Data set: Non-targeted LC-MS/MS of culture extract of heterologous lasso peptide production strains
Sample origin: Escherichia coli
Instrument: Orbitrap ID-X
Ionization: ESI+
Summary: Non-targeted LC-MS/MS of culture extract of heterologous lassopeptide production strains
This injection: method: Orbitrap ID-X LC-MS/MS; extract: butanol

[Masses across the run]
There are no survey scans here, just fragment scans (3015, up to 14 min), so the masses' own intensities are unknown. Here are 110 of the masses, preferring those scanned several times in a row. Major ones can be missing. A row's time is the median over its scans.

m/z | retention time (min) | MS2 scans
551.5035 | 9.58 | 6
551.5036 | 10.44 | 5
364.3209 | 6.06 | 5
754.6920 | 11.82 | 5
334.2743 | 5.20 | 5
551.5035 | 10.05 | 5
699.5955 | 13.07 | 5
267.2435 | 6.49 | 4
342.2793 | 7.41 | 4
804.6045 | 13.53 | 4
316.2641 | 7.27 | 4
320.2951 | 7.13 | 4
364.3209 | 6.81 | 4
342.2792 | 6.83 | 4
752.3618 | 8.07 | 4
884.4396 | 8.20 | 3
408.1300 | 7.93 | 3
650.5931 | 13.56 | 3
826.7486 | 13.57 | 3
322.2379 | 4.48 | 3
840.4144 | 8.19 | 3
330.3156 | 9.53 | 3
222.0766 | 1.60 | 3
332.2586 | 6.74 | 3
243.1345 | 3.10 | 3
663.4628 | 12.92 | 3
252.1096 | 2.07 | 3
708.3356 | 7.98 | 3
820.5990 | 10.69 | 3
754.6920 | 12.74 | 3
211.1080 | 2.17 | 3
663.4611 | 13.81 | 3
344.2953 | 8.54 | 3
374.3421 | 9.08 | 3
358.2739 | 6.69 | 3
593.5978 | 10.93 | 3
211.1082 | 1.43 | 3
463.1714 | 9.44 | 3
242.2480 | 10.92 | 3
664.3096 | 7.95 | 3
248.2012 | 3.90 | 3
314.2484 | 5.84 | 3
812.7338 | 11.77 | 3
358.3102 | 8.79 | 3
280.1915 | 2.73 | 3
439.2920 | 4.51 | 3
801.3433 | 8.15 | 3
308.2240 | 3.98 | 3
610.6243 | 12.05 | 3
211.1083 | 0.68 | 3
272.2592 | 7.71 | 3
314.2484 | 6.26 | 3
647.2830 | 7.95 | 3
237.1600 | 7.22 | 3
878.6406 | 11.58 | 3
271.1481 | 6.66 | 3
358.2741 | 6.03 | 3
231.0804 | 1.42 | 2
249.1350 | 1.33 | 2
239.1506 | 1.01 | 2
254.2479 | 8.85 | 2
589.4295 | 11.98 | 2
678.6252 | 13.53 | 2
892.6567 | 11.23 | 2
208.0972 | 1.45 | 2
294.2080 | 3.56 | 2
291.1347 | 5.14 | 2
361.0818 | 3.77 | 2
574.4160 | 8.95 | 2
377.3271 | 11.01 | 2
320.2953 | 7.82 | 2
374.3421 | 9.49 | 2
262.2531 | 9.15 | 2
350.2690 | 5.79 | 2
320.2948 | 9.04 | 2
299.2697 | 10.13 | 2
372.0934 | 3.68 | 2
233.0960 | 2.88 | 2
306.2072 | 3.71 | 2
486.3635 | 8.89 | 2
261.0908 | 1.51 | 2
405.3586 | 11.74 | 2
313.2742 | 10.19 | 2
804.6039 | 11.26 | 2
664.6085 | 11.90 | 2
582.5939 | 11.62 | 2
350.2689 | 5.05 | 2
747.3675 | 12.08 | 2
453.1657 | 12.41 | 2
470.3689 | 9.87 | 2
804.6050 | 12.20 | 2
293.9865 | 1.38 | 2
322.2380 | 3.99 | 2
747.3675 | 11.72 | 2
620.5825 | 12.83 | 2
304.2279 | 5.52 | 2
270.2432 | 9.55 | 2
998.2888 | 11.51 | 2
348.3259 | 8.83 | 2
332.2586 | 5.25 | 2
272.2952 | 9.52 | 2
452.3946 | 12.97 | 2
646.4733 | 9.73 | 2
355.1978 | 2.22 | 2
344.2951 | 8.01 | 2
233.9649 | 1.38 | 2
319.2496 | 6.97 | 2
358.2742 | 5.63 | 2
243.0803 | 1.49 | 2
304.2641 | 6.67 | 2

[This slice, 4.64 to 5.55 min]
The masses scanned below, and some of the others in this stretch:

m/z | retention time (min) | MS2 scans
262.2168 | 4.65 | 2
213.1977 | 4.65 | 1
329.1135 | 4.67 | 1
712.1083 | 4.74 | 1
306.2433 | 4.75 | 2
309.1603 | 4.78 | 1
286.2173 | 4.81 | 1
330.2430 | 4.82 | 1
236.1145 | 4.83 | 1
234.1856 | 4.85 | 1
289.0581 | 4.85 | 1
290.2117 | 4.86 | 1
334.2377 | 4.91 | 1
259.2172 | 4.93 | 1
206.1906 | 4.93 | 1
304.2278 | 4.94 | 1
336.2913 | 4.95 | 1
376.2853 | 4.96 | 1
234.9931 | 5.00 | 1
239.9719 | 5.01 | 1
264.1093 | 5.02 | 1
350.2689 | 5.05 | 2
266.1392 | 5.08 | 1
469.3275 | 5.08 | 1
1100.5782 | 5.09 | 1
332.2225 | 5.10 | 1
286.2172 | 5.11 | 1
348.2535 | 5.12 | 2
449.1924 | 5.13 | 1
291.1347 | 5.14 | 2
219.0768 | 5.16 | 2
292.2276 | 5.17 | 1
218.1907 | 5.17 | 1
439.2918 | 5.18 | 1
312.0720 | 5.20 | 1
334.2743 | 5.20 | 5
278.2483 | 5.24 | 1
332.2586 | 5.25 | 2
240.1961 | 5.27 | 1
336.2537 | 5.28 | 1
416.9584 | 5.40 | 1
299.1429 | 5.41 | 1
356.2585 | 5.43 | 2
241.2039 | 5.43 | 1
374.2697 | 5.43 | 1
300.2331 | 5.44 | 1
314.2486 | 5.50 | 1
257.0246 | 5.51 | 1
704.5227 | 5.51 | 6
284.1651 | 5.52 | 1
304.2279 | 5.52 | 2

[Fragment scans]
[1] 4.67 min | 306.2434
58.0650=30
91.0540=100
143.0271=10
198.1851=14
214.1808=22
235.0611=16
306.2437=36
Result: C19H32NO2+; most likely C19H32NO2 as [M]+. No structure assigned. Likely class: Benzene and substituted derivatives.
Chance of each structure for C19H32NO2 [M]+:
C[N+](C)(CCCCCCCCCC(=O)O)Cc1ccccc1 (in silico) (21%)
something else (79%)
Fragment ions:
58.0650 C3H8N+
91.0540 C7H7+
198.1851 C12H24NO+
214.1808 C12H24NO2+
306.2437 C19H32NO2+ (precursor)

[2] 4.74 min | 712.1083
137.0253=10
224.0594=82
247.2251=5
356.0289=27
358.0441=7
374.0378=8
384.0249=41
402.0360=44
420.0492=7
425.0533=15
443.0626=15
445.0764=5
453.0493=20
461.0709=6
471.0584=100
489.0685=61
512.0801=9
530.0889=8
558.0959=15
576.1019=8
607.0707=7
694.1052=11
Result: Ranked ion formulas (unconfirmed): C20H31N3O23P+ 0.12.

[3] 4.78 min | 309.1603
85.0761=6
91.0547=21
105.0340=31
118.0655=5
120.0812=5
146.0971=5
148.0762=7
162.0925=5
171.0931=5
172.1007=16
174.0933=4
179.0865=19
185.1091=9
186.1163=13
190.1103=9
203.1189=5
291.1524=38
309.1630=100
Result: Fragments with one fitting formula: 120.0812 C8H10N+, 118.0655 C8H8N+, 91.0547 C7H7+, 85.0761 C4H9N2+. Commonly read as 91.0547 (benzyl or tropylium), though other structures fit.

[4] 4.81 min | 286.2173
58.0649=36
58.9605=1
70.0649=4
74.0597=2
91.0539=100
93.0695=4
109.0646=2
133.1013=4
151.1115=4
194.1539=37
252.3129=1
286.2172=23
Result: C19H28NO+; most likely C19H28NO as [M]+. No structure assigned.
Fragment ions:
58.0649 C3H8N+
91.0539 C7H7+
133.1013 C10H13+
151.1115 C10H15O+
194.1539 C12H20NO+
286.2172 C19H28NO+ (precursor)

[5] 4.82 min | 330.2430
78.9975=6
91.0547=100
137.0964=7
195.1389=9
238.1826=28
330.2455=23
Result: Composition C21H32NO2+; not identified further.
Fragment ions:
91.0547 C7H7+
137.0964 C9H13O+
330.2455 C21H32NO2+ (precursor)

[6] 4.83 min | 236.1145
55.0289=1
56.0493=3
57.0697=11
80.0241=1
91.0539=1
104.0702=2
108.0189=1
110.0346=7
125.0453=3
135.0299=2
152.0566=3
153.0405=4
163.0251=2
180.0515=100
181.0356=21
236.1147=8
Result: Composition C10H14N5O2+; not identified further.
Fragment ions:
57.0697 C4H9+
110.0346 C4H4N3O+
153.0405 C5H5N4O2+
180.0515 C6H6N5O2+
236.1147 C10H14N5O2+ (precursor)

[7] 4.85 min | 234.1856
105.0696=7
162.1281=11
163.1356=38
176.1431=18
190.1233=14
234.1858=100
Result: C15H24NO+; most likely C15H23NO as [M+H]+. No structure assigned.
Fragment ions:
105.0696 C8H9+
162.1281 C11H16N+
163.1356 C11H17N+•
176.1431 C12H18N+
190.1233 C12H16NO+
234.1858 C15H24NO+ (precursor)

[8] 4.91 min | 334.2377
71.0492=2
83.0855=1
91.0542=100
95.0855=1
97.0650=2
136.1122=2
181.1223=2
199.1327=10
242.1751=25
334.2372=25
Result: Composition C20H32NO3+; not identified further.
Chance of each structure for C20H32NO3 [M]+:
C[N+](C)(CCCCC(=O)CCCCCC(=O)O)Cc1ccccc1 (in silico) (11%)
something else (89%)
Fragment ions:
91.0542 C7H7+
199.1327 C11H19O3+
242.1751 C13H24NO3+
334.2372 C20H32NO3+ (precursor)

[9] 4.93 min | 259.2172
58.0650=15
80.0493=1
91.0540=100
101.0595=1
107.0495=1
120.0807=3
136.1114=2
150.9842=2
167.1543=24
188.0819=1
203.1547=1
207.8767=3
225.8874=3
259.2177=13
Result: Composition C17H27N2+; not identified further.
Fragment ions:
58.0650 C3H8N+
91.0540 C7H7+
167.1543 C10H19N2+
259.2177 C17H27N2+ (precursor)

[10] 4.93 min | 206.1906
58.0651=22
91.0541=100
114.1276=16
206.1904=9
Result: C14H24N+; most likely C14H23N as [M+H]+. No structure assigned. Likely class: Benzene and substituted derivatives.
Chance of each structure:
N-benzylheptan-1-amine, CCCCCCCNCc1ccccc1 as [M+H]+ (6%)
benzyl-dimethyl-(3-methylbutyl)azanium, CC(C)CC[N+](C)(C)Cc1ccccc1 as [M]+ (3%)
Phenylpropylaminopentane, CCCNC(CCC)Cc1ccccc1 as [M+H]+ (3%)
something else (88%)
Fragment ions:
58.0651 C3H8N+
91.0541 C7H7+
114.1276 C7H16N+
206.1904 C14H24N+ (precursor)

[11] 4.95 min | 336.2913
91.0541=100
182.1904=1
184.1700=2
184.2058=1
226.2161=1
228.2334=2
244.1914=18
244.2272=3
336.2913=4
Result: Composition C21H38NO2+; not identified further.
Fragment ions:
91.0541 C7H7+
336.2913 C21H38NO2+ (precursor)

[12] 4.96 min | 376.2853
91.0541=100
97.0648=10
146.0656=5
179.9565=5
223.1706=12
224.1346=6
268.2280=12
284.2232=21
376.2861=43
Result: Composition C23H38NO3+; not identified further.
Fragment ions:
91.0541 C7H7+
97.0648 C6H9O+
376.2861 C23H38NO3+ (precursor)

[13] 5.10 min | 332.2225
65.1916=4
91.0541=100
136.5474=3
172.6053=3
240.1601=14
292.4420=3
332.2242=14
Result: Composition C20H30NO3+; not identified further.
Fragment ions:
91.0541 C7H7+
332.2242 C20H30NO3+ (precursor)

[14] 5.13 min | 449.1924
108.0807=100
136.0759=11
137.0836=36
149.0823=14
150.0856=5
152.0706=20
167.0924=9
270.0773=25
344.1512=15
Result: Fragments with one fitting formula: 167.0924 C7H11N4O+, 152.0706 C8H10NO2+, 149.0823 C7H9N4+, 136.0759 C8H10NO+, 108.0807 C7H10N+.

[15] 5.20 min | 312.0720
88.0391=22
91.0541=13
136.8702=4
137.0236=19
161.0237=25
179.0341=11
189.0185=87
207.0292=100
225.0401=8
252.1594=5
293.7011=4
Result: Best ion formula, uncertain: C13H14NO8+.
Fragment ions:
88.0391 C3H6NO2+
91.0541 C7H7+
137.0236 C7H5O3+
161.0237 C9H5O3+
179.0341 C9H7O4+
207.0292 C10H7O5+

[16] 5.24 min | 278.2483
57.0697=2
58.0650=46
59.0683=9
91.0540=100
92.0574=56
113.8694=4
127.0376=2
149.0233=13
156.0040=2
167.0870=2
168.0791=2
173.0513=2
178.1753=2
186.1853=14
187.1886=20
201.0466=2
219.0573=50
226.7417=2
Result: C18H32NO+; most likely C18H32NO as [M]+. No structure assigned.
Chance of each structure for C18H32NO [M]+:
C[N+](C)(CCCCCCCCCO)Cc1ccccc1 (in silico) (17%)
something else (83%)
Fragment ions:
58.0650 C3H8N+
91.0540 C7H7+
186.1853 C11H24NO+

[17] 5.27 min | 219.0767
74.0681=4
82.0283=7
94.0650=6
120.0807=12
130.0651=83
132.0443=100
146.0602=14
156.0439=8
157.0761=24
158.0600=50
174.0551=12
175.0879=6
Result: Composition C11H11N2O3+; not identified further.
Fragment ions:
82.0283 C4H4NO+
94.0650 C6H8N+
120.0807 C8H10N+
130.0651 C9H8N+
132.0443 C8H6NO+
146.0602 C9H8NO+
156.0439 C10H6NO+
157.0761 C10H9N2+
158.0600 C10H8NO+
174.0551 C10H8NO2+

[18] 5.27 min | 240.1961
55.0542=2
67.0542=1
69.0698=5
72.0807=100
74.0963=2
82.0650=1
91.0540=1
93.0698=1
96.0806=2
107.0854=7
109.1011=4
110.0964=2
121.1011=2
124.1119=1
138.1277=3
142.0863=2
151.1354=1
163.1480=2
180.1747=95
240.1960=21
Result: Composition C14H26NO2+; not identified further.
Fragment ions:
69.0698 C5H9+
72.0807 C4H10N+
107.0854 C8H11+
180.1747 C12H22N+
240.1960 C14H26NO2+ (precursor)

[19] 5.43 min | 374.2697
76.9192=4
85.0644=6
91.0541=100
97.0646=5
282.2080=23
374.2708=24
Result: Composition C23H36NO3+; not identified further.
Fragment ions:
85.0644 C5H9O+
91.0541 C7H7+
97.0646 C6H9O+
374.2708 C23H36NO3+ (precursor)

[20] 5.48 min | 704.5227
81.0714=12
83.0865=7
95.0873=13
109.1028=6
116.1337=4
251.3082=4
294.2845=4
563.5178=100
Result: C38H75NO8P+; most likely C38H74NO8P as [M+H]+. No structure assigned. Likely class: Glycerophospholipids.
Chance of each structure for C38H74NO8P [M+H]+:
CCCCCCCCCCCCCCCC(=O)OCC(COP(=O)(O)OCCN)OC(=O)CCCCCCCC1CC1CCCCCC (11%)
CCCCCCCCCCCCCCCC(=O)OC(COC(=O)CCCCCCCC1CC1CCCCCC)COP(=O)(O)OCCN (5%)
something else (84%)

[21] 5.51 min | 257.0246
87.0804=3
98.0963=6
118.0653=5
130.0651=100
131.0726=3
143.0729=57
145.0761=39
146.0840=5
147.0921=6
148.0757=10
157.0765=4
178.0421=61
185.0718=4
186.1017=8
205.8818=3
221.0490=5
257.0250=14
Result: Best ion formula, uncertain: C11H11Cl2N2O+.
Fragment ions:
118.0653 C8H8N+
130.0651 C9H8N+
143.0729 C10H9N+•
145.0761 C9H9N2+
147.0921 C9H11N2+
148.0757 C9H10NO+
178.0421 C10H9ClN+
257.0250 C11H11Cl2N2O+ (precursor)

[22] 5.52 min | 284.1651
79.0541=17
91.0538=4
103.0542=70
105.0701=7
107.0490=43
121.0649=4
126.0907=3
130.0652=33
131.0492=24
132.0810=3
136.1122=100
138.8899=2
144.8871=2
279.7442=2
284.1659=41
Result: Composition C18H22NO2+; not identified further.
Fragment ions:
79.0541 C6H7+
103.0542 C8H7+
105.0701 C8H9+
107.0490 C7H7O+
130.0652 C9H8N+
131.0492 C9H7O+
136.1122 C9H14N+
284.1659 C18H22NO2+ (precursor)

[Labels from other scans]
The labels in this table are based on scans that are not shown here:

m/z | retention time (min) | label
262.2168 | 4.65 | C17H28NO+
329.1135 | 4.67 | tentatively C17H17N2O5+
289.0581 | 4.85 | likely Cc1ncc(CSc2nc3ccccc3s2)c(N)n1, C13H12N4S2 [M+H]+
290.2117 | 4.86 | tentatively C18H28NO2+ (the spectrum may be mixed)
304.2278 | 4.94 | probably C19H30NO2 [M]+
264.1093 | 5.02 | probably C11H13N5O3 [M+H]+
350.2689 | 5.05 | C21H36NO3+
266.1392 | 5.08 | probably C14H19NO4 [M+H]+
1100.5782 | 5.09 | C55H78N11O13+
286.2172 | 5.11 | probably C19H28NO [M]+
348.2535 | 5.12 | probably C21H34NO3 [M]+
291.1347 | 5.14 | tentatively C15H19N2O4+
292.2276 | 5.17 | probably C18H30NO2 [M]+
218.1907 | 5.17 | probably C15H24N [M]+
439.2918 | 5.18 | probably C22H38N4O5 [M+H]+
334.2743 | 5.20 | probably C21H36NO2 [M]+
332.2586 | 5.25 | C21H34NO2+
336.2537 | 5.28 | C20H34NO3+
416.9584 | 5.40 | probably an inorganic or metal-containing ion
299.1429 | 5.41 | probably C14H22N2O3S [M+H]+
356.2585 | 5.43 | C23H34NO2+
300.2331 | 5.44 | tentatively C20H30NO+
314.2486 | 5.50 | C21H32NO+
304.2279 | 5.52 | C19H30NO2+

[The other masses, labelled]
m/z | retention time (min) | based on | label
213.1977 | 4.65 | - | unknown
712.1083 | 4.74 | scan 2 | unknown
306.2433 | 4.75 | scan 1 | probably C19H32NO2 [M]+
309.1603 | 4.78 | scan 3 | unknown
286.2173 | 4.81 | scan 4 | probably C19H28NO [M]+
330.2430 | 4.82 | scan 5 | C21H32NO2+
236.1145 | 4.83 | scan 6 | C10H14N5O2+
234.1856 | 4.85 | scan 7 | probably C15H23NO [M+H]+
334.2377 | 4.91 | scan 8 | C20H32NO3+
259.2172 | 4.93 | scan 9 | C17H27N2+
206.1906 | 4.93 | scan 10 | probably C14H23N [M+H]+
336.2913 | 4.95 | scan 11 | C21H38NO2+
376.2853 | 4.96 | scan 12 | C23H38NO3+
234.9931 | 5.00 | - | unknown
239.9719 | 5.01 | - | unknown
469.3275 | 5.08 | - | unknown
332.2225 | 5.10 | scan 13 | C20H30NO3+
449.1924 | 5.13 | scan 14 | unknown
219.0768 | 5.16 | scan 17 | C11H11N2O3+
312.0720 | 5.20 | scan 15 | tentatively C13H14NO8+
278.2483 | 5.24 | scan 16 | probably C18H32NO [M]+
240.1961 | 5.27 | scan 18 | C14H26NO2+
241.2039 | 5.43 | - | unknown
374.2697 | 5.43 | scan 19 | C23H36NO3+
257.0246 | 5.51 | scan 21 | tentatively C11H11Cl2N2O+
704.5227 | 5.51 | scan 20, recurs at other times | probably C38H74NO8P [M+H]+ (perhaps background, or a peak's tail)
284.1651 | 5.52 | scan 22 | C18H22NO2+